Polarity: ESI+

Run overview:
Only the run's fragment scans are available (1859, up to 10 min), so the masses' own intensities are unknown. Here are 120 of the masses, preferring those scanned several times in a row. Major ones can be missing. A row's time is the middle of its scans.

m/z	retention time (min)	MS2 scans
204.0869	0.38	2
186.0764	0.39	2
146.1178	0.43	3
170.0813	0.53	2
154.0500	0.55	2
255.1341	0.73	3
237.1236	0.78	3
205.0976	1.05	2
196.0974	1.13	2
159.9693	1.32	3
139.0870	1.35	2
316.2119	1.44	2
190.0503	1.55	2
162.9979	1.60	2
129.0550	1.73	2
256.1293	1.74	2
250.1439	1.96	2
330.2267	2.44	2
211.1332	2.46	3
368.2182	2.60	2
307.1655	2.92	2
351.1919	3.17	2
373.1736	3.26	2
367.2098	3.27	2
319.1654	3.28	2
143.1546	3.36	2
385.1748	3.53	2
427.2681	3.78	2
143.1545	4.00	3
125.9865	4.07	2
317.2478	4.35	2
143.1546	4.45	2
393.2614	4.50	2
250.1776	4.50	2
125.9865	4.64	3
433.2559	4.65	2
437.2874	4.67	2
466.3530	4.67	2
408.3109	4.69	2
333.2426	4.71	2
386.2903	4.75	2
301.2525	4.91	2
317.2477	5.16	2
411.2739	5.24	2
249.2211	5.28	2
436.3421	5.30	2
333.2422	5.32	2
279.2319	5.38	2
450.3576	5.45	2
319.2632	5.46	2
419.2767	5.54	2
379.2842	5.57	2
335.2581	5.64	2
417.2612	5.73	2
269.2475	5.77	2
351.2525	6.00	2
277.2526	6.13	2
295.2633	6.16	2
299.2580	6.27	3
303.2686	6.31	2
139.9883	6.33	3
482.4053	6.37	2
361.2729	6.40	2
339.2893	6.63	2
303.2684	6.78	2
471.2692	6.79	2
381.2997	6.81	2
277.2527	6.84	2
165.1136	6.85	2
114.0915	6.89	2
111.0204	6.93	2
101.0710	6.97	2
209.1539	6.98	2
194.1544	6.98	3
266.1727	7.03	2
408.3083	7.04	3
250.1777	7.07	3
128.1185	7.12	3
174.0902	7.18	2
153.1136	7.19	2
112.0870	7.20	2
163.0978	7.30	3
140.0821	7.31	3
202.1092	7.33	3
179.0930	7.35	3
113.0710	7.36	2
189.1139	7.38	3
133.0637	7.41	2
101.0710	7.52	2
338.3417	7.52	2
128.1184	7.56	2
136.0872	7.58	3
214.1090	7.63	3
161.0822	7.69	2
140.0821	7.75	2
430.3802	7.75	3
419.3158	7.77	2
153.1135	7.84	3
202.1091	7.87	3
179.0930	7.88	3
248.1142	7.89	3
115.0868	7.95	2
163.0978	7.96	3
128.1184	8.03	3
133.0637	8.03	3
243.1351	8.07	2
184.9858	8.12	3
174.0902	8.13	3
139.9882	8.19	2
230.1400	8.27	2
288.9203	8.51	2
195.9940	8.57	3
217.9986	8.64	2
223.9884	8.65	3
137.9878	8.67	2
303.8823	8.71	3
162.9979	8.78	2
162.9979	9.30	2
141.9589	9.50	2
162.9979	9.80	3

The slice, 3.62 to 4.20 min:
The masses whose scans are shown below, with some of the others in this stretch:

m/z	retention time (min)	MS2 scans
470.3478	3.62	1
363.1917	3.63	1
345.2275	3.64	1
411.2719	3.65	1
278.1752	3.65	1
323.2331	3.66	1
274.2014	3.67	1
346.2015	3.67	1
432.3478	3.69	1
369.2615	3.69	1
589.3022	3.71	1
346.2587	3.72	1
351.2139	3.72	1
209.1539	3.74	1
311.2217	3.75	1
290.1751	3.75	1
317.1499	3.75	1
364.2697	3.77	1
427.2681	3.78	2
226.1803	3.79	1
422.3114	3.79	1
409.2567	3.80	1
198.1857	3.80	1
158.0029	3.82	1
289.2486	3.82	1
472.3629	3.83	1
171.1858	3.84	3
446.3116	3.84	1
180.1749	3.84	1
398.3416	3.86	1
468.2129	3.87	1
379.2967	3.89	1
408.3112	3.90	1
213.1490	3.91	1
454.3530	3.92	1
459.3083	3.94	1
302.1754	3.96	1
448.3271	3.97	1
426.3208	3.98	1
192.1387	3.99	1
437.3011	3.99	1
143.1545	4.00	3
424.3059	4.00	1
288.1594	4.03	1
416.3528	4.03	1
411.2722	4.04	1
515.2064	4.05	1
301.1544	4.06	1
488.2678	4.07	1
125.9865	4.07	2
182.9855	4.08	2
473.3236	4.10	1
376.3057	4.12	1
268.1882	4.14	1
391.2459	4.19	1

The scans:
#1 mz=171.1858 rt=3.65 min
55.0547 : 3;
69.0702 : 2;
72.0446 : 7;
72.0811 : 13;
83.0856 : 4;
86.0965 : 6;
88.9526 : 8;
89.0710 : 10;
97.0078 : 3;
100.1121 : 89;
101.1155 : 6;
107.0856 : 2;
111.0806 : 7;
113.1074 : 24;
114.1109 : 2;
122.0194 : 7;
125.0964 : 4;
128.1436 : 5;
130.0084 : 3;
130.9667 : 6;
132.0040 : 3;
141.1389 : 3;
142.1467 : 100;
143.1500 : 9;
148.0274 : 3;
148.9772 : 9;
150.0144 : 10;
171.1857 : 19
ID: Ion C10H23N2+, likely [M+H]+ of C10H22N2; structure open.
Fragment ions: 72.0811 C4H10N+ (C6H13N lost); 83.0856 C6H11+ (C4H12N2 lost); 86.0965 C5H12N+ (C5H11N lost); 100.1121 C6H14N+ (C4H9N lost); 113.1074 C6H13N2+ (C4H10 lost); 128.1436 C8H18N+ (C2H5N lost); 171.1857 C10H23N2+ (precursor)
Candidates for C10H22N2 [M+H]+, with the chance of each: N,N,N',N'-tetraethylethene-1,2-diamine, CCN(C=CN(CC)CC)CC: 0.15; something else: 0.85

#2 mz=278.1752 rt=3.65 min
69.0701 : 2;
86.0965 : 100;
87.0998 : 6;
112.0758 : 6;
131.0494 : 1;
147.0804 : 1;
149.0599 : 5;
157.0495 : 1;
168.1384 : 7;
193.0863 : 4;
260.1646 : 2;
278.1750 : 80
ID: The ion is C16H24NO3+.
Fragment ions: 86.0965 C5H12N+; 112.0758 C6H10NO+; 149.0599 C9H9O2+; 168.1384 C10H18NO+; 193.0863 C11H13O3+ (C5H11N lost); 278.1750 C16H24NO3+ (precursor)

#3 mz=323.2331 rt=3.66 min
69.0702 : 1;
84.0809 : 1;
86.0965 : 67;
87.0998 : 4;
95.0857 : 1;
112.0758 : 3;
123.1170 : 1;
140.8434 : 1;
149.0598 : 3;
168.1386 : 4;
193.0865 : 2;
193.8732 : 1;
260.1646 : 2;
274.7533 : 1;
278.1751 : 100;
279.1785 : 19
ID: Best formula C18H30N2O3 as [M+H]+; not identified further.
Fragment ions: 86.0965 C5H12N+; 278.1751 C16H24NO3+ (C2H7N lost)

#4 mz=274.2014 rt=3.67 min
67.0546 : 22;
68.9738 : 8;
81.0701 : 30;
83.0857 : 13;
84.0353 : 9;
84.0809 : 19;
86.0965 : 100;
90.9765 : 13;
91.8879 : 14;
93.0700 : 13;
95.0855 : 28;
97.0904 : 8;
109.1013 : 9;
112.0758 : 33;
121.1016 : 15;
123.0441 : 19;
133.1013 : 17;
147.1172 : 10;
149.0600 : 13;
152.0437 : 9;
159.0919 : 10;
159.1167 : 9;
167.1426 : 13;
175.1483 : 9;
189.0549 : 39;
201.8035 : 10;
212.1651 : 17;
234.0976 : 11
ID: Ion C14H28NO4+, likely [M+H]+ of C14H27NO4; structure open. Likely class: Carboxylic acids and derivatives.
Fragment ions: 67.0546 C5H7+; 81.0701 C6H9+; 83.0857 C6H11+; 84.0809 C5H10N+; 86.0965 C5H12N+; 93.0700 C7H9+; 95.0855 C7H11+; 109.1013 C8H13+; 112.0758 C6H10NO+; 121.1016 C9H13+; 123.0441 C7H7O2+; 133.1013 C10H13+; 147.1172 C11H15+; 149.0600 C9H9O2+; 159.1167 C12H15+; 167.1426 C11H19O+; 175.1483 C13H19+; 212.1651 C12H22NO2+ (C2H6O2 lost)

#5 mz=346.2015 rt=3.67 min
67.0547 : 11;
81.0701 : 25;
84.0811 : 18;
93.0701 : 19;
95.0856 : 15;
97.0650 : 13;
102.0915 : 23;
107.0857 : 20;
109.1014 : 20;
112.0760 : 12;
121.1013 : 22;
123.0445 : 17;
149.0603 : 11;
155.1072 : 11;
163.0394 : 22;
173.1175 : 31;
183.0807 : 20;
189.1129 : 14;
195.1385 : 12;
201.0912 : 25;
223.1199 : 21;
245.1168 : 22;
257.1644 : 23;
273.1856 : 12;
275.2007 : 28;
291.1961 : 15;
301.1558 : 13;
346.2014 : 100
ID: Tentative composition C20H28NO4+.
Fragment ions: 67.0547 C5H7+; 81.0701 C6H9+; 84.0811 C5H10N+; 93.0701 C7H9+; 95.0856 C7H11+; 97.0650 C6H9O+; 102.0915 C5H12NO+; 107.0857 C8H11+; 109.1014 C8H13+; 112.0760 C6H10NO+; 121.1013 C9H13+; 123.0445 C7H7O2+; 149.0603 C9H9O2+; 155.1072 C9H15O2+; 163.0394 C9H7O3+; 173.1175 C9H17O3+; 183.0807 C13H11O+; 189.1129 C9H17O4+; 195.1385 C12H19O2+; 201.0912 C13H13O2+; 223.1199 C12H17NO3+•; 245.1168 C15H17O3+; 273.1856 C18H25O2+ (C2H3NO2 lost); 275.2007 C18H27O2+ (C2HNO2 lost); 291.1961 C18H27O3+ (C2HNO lost); 346.2014 C20H28NO4+ (precursor)

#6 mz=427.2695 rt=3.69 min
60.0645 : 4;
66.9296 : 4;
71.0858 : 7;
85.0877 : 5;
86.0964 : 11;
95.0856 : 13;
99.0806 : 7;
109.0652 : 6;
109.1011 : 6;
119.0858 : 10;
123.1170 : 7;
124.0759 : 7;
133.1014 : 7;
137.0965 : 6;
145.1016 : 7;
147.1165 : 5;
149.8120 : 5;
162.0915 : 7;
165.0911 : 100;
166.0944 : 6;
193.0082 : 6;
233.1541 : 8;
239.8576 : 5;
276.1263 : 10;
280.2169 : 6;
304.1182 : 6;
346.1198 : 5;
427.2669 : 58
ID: Small ions: 147.1165 C11H15+, 145.1016 C11H13+, 137.0965 C9H13O+, 133.1014 C10H13+, 124.0759 C7H10NO+, 123.1170 C9H15+, 119.0858 C9H11+, 109.1011 C8H13+, 109.0652 C7H9O+, 99.0806 C6H11O+, 95.0856 C7H11+, 86.0964 C5H12N+, 71.0858 C5H11+. No confident formula. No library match.

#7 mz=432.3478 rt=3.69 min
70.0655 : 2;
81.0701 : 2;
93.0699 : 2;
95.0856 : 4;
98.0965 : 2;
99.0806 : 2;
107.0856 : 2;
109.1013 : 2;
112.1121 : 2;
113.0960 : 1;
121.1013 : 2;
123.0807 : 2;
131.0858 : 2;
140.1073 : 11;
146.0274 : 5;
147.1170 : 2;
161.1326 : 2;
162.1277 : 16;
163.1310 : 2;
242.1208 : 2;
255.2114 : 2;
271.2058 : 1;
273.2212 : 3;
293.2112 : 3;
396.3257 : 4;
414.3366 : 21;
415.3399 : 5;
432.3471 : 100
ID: Ion C27H46NO3+, likely [M+H]+ of C27H45NO3; structure open.
Fragment ions: 70.0655 C4H8N+; 81.0701 C6H9+; 93.0699 C7H9+; 95.0856 C7H11+; 98.0965 C6H12N+; 99.0806 C6H11O+; 107.0856 C8H11+; 109.1013 C8H13+; 112.1121 C7H14N+; 113.0960 C7H13O+; 121.1013 C9H13+; 123.0807 C8H11O+; 131.0858 C10H11+; 140.1073 C8H14NO+; 147.1170 C11H15+; 161.1326 C12H17+; 162.1277 C11H16N+; 255.2114 C19H27+; 271.2058 C19H27O+; 273.2212 C19H29O+; 293.2112 C18H29O3+; 396.3257 C27H42NO+ (2 H2O lost); 414.3366 C27H44NO2+ (H2O lost); 432.3471 C27H46NO3+ (precursor)

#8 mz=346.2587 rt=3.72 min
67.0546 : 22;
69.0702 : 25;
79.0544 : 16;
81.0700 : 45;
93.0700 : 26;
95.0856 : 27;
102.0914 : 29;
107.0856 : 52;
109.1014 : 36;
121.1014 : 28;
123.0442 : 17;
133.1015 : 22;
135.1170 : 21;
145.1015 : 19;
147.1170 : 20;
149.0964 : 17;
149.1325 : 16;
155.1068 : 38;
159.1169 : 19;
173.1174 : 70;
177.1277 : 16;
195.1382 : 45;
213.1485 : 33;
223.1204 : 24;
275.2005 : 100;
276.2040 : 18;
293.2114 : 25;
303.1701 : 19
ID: The ion is C18H36NO5+.
Fragment ions: 67.0546 C5H7+; 69.0702 C5H9+; 79.0544 C6H7+; 81.0700 C6H9+; 93.0700 C7H9+; 95.0856 C7H11+; 107.0856 C8H11+; 109.1014 C8H13+; 121.1014 C9H13+; 123.0442 C7H7O2+; 133.1015 C10H13+; 135.1170 C10H15+; 145.1015 C11H13+; 147.1170 C11H15+; 149.0964 C10H13O+; 149.1325 C11H17+; 155.1068 C9H15O2+; 159.1169 C12H15+; 173.1174 C9H17O3+; 177.1277 C12H17O+; 213.1485 C12H21O3+; 275.2005 C18H27O2+; 293.2114 C18H29O3+ (2 H2O + NH3 lost)

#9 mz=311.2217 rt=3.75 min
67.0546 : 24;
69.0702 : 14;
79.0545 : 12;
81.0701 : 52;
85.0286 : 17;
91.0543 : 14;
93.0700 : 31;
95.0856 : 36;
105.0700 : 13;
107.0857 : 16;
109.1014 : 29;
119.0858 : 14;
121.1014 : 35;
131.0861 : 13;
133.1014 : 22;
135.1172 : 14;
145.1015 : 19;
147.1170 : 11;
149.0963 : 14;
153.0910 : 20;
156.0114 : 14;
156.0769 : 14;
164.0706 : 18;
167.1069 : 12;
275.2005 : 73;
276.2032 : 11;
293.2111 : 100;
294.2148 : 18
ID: The ion is C18H31O4+.
Fragment ions: 67.0546 C5H7+; 69.0702 C5H9+; 79.0545 C6H7+; 81.0701 C6H9+; 85.0286 C4H5O2+; 91.0543 C7H7+; 93.0700 C7H9+; 95.0856 C7H11+; 105.0700 C8H9+; 107.0857 C8H11+; 109.1014 C8H13+; 119.0858 C9H11+; 121.1014 C9H13+; 131.0861 C10H11+; 133.1014 C10H13+; 135.1172 C10H15+; 145.1015 C11H13+; 147.1170 C11H15+; 149.0963 C10H13O+; 153.0910 C9H13O2+; 167.1069 C10H15O2+; 275.2005 C18H27O2+ (2 H2O lost); 293.2111 C18H29O3+ (H2O lost)

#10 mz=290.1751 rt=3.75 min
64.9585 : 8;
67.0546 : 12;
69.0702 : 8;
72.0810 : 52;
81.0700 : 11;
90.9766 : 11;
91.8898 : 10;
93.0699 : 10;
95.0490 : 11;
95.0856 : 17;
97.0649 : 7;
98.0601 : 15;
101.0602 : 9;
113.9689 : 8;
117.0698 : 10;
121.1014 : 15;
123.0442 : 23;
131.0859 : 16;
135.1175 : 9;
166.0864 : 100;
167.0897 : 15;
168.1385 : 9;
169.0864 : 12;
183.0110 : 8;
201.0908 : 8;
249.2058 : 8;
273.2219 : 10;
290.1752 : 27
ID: The ion is C17H24NO3+.
Fragment ions: 67.0546 C5H7+; 69.0702 C5H9+; 72.0810 C4H10N+; 81.0700 C6H9+; 93.0699 C7H9+; 95.0490 C6H7O+; 95.0856 C7H11+; 97.0649 C6H9O+; 98.0601 C5H8NO+; 101.0602 C5H9O2+; 117.0698 C9H9+; 121.1014 C9H13+; 123.0442 C7H7O2+; 131.0859 C10H11+; 135.1175 C10H15+; 166.0864 C9H12NO2+; 168.1385 C10H18NO+; 169.0864 C9H13O3+; 201.0908 C13H13O2+ (C4H11NO lost); 290.1752 C17H24NO3+ (precursor)

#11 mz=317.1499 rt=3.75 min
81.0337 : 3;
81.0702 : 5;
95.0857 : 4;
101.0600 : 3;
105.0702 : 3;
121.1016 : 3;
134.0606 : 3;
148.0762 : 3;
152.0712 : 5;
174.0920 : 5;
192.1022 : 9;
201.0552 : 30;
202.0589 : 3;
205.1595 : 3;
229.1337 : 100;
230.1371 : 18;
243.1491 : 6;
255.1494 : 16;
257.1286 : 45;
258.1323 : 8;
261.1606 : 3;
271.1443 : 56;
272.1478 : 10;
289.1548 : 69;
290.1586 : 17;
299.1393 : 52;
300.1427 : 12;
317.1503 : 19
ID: The ion is C17H21N2O4+. Likely class: Tetrapyrroles and derivatives.
Fragment ions: 81.0702 C6H9+; 152.0712 C8H10NO2+; 174.0920 C11H12NO+; 192.1022 C11H14NO2+; 201.0552 C12H9O3+; 229.1337 C14H17N2O+ (C3H4O3 lost); 243.1491 C15H19N2O+ (C2H2O3 lost); 255.1494 C16H19N2O+ (CH2O3 lost); 257.1286 C15H17N2O2+ (C2H4O2 lost); 271.1443 C16H19N2O2+ (CH2O2 lost); 289.1548 C16H21N2O3+ (CO lost); 299.1393 C17H19N2O3+ (H2O lost); 317.1503 C17H21N2O4+ (precursor)

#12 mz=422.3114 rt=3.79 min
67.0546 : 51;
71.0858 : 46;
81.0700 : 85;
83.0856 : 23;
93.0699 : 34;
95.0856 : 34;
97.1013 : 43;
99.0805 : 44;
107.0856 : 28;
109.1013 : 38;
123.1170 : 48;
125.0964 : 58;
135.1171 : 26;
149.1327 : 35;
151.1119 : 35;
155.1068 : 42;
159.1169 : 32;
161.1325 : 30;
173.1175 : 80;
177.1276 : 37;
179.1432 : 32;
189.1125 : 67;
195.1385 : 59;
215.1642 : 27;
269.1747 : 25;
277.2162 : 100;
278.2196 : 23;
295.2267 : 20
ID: Likely the lipid MG 18:1;O3 (C21H40O7, [M+NH4]+).
Fragment ions: 67.0546 C5H7+; 71.0858 C5H11+; 81.0700 C6H9+; 83.0856 C6H11+; 93.0699 C7H9+; 95.0856 C7H11+; 97.1013 C7H13+; 99.0805 C6H11O+; 107.0856 C8H11+; 109.1013 C8H13+; 123.1170 C9H15+; 125.0964 C8H13O+; 135.1171 C10H15+; 149.1327 C11H17+; 151.1119 C10H15O+; 155.1068 C9H15O2+; 159.1169 C12H15+; 161.1325 C12H17+; 173.1175 C9H17O3+; 177.1276 C12H17O+; 179.1432 C12H19O+; 189.1125 C9H17O4+; 195.1385 C12H19O2+; 215.1642 C12H23O3+; 277.2162 C18H29O2+; 295.2267 C18H31O3+

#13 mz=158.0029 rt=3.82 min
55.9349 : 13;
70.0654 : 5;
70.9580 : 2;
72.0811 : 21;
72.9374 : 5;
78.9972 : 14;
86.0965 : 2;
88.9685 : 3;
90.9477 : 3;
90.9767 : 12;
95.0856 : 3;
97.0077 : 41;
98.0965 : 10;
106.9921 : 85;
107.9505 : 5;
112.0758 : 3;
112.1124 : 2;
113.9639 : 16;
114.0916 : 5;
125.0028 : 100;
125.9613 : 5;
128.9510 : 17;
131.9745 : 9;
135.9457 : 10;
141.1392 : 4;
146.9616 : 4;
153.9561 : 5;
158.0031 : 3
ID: No confident formula. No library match.

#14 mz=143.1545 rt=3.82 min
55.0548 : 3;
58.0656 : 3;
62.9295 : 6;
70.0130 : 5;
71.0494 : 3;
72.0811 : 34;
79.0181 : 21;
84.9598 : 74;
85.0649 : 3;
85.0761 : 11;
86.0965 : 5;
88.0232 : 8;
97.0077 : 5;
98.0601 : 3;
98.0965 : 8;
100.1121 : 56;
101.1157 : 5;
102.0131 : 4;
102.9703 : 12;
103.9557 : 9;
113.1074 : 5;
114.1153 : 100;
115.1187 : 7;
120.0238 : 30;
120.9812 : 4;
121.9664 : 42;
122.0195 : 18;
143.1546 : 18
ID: Ion C8H19N2+, likely [M+H]+ of C8H18N2; structure open.
Fragment ions: 72.0811 C4H10N+ (C4H9N lost); 85.0761 C4H9N2+ (C4H10 lost); 86.0965 C5H12N+ (C3H7N lost); 98.0965 C6H12N+ (C2H7N lost); 100.1121 C6H14N+ (C2H5N lost); 113.1074 C6H13N2+ (C2H6 lost); 143.1546 C8H19N2+ (precursor)

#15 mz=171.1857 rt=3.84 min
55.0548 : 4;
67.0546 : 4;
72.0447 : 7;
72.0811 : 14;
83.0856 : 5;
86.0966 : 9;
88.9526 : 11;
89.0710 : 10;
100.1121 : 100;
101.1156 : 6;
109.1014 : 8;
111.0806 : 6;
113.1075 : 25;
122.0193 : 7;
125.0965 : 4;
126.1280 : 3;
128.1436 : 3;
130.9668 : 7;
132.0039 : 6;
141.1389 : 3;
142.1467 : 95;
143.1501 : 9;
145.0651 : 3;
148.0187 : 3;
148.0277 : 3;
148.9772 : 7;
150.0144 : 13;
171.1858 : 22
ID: Ion C10H23N2+, likely [M+H]+ of C10H22N2; structure open.
Fragment ions: 67.0546 C5H7+; 72.0811 C4H10N+ (C6H13N lost); 83.0856 C6H11+ (C4H12N2 lost); 86.0966 C5H12N+ (C5H11N lost); 100.1121 C6H14N+ (C4H9N lost); 113.1075 C6H13N2+ (C4H10 lost); 171.1858 C10H23N2+ (precursor)
Candidates for C10H22N2 [M+H]+, with the chance of each: N,N,N',N'-tetraethylethene-1,2-diamine, CCN(C=CN(CC)CC)CC: 0.15; something else: 0.85

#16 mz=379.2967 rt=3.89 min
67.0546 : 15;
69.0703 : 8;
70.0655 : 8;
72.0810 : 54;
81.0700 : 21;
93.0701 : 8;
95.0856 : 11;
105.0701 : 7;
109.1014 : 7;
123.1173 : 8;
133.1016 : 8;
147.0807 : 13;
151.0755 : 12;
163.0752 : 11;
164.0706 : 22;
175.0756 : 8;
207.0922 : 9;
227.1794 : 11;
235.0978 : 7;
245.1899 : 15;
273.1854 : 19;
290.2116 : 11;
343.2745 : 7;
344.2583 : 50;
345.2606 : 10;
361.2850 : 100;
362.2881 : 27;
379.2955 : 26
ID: Ion C22H39N2O3+, likely [M+H]+ of C22H38N2O3; structure open.
Fragment ions: 67.0546 C5H7+; 69.0703 C5H9+; 70.0655 C4H8N+; 72.0810 C4H10N+; 81.0700 C6H9+; 93.0701 C7H9+; 95.0856 C7H11+; 105.0701 C8H9+; 109.1014 C8H13+; 123.1173 C9H15+; 133.1016 C10H13+; 147.0807 C10H11O+; 151.0755 C9H11O2+; 163.0752 C10H11O2+; 164.0706 C9H10NO2+; 175.0756 C11H11O2+; 245.1899 C17H25O+; 290.2116 C18H28NO2+ (C4H11NO lost); 343.2745 C22H35N2O+ (2 H2O lost); 344.2583 C22H34NO2+ (H2O + NH3 lost); 361.2850 C22H37N2O2+ (H2O lost); 379.2955 C22H39N2O3+ (precursor)

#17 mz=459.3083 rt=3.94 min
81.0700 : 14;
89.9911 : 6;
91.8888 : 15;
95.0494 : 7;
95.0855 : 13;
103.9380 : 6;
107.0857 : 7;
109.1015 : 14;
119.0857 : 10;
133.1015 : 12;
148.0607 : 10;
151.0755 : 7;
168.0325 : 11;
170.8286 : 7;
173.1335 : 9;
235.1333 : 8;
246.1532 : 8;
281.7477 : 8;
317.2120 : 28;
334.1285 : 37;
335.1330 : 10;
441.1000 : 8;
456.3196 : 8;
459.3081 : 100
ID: The ion is C26H44NaO5+. This ion alone may not settle the call.

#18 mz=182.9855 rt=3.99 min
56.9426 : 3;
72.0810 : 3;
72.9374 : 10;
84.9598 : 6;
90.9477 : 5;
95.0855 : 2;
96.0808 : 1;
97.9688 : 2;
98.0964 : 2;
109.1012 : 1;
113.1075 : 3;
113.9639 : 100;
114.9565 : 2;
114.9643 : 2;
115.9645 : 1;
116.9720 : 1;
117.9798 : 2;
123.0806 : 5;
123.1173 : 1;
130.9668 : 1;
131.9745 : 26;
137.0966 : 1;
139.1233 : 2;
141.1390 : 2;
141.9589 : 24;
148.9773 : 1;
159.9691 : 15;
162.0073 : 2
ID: Reads as inorganic or metal-containing ion.

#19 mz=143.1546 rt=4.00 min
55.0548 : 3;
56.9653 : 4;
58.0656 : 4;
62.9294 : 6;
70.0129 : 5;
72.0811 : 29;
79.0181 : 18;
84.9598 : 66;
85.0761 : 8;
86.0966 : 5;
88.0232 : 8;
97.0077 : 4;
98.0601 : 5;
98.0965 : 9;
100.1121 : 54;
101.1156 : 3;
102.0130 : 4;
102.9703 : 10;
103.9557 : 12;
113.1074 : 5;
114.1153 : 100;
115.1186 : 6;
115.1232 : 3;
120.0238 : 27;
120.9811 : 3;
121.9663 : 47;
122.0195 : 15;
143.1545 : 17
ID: Ion C8H19N2+, likely [M+H]+ of C8H18N2; structure open.

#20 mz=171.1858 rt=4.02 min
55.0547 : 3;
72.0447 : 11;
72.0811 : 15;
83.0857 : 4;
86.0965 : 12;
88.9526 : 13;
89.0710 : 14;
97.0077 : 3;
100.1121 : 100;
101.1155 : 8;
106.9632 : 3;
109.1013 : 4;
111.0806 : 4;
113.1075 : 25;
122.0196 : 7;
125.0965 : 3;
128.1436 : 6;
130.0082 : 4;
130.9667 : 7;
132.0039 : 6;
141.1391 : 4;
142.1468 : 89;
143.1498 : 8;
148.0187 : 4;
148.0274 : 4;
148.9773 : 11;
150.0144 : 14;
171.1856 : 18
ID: Ion C10H23N2+, likely [M+H]+ of C10H22N2; structure open.
Fragment ions: 72.0811 C4H10N+ (C6H13N lost); 86.0965 C5H12N+ (C5H11N lost); 100.1121 C6H14N+ (C4H9N lost); 113.1075 C6H13N2+ (C4H10 lost); 128.1436 C8H18N+ (C2H5N lost); 171.1856 C10H23N2+ (precursor)
Candidates for C10H22N2 [M+H]+, with the chance of each: N,N,N',N'-tetraethylethene-1,2-diamine, CCN(C=CN(CC)CC)CC: 0.15; something else: 0.85

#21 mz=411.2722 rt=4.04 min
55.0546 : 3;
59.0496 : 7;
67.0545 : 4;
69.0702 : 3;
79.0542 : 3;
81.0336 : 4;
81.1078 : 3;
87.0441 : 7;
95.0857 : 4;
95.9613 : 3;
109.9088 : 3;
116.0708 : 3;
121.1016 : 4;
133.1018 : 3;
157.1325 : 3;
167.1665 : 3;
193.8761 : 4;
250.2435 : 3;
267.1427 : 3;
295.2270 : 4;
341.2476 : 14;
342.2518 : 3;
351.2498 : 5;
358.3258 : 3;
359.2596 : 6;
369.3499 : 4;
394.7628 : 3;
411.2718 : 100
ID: Small ions: 133.1018 C10H13+, 121.1016 C9H13+, 116.0708 C5H10NO2+, 95.0857 C7H11+, 87.0441 C4H7O2+, 81.0336 C5H5O+, 79.0542 C6H7+, 69.0702 C5H9+, 67.0545 C5H7+, 59.0496 C3H7O+, 55.0546 C4H7+. No confident formula. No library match.

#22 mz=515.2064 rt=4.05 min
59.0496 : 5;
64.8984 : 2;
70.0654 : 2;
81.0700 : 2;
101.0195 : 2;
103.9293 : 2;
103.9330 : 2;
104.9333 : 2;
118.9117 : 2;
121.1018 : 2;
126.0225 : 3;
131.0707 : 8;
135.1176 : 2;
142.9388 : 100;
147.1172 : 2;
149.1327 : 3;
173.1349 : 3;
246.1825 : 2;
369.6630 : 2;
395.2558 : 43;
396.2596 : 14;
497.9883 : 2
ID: Small ions: 131.0707 C6H11O3+, 59.0496 C3H7O+. No confident formula. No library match.

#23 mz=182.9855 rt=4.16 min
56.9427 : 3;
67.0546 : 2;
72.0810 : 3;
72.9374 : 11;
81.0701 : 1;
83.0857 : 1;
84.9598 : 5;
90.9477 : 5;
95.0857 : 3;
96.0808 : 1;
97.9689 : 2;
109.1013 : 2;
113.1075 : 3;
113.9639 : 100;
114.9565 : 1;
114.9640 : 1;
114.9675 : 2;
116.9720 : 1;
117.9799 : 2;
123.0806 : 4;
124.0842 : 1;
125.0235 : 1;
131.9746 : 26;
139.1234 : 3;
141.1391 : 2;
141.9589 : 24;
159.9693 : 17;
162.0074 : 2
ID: Reads as inorganic or metal-containing ion.

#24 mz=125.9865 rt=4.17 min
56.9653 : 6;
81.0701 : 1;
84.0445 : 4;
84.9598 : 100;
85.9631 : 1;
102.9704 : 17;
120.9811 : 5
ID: Probably not a sample metabolite as such: calcium adduct ion, CaC3H4NO2+.

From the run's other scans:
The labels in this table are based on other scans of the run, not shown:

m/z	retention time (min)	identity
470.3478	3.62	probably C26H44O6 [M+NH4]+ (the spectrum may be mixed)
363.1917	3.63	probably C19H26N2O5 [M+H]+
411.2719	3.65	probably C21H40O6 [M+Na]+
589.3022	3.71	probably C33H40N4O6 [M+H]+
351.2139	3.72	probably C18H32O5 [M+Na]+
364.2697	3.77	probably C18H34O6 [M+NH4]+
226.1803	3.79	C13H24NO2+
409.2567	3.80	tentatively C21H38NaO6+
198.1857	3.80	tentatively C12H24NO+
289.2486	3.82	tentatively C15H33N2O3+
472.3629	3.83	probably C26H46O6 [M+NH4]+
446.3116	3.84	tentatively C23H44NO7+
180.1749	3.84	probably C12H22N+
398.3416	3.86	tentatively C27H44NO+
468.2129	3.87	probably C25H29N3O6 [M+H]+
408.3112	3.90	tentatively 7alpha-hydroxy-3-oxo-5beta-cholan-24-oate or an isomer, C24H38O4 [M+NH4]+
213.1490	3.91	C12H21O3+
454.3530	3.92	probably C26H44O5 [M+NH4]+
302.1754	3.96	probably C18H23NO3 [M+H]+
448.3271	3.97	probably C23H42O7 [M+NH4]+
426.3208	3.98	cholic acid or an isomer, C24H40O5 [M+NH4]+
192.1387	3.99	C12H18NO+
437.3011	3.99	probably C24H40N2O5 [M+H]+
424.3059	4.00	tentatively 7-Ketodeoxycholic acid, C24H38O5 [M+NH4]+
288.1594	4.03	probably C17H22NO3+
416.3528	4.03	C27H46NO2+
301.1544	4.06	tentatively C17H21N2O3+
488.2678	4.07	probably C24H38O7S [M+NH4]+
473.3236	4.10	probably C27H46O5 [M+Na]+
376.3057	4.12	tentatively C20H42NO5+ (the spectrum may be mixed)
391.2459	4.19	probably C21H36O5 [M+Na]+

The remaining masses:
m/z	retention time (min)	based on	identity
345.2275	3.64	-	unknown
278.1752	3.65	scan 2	C16H24NO3+
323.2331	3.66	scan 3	probably C18H30N2O3 [M+H]+
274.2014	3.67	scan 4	probably C14H27NO4 [M+H]+
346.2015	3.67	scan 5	tentatively C20H28NO4+
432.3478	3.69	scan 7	probably C27H45NO3 [M+H]+
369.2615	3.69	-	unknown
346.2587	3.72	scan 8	C18H36NO5+
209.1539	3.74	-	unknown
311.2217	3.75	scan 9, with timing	probably [M+H-2H2O]+ of the molecule that gives 364.2697 (C18H34O6)
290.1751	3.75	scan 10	C17H24NO3+
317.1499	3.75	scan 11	C17H21N2O4+
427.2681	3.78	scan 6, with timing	probably [M+Na]+ of the molecule that gives 422.3114 (likely MG 18:1;O3)
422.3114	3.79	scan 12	likely MG 18:1;O3, C21H40O7 [M+NH4]+
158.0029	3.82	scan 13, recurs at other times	unknown (perhaps background, or a peak's tail)
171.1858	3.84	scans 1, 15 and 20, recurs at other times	probably C10H22N2 [M+H]+ (perhaps background, or a peak's tail)
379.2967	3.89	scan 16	probably C22H38N2O3 [M+H]+
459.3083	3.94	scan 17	probably C26H44NaO5+
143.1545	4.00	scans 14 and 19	probably C8H18N2 [M+H]+
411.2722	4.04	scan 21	unknown
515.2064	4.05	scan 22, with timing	probably [M+2Na-H]+ of the molecule that gives 488.2678 (C24H38O7S)
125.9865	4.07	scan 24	probably a calcium adduct ion
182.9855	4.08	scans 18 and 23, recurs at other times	probably an inorganic or metal-containing ion (perhaps background, or a peak's tail)
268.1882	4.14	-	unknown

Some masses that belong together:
- At 3.77 min, 2 masses probably come from one molecule, C18H34O6: 364.2697 [M+NH4]+ and 311.2217 [M+H-2H2O]+.
- At 3.79 min, 2 masses probably come from one molecule, likely MG 18:1;O3 (C21H40O7): 422.3114 [M+NH4]+ and 427.2681 [M+Na]+.
- At 4.07 min, 2 masses probably come from one molecule, C24H38O7S: 488.2678 [M+NH4]+ and 515.2064 [M+2Na-H]+.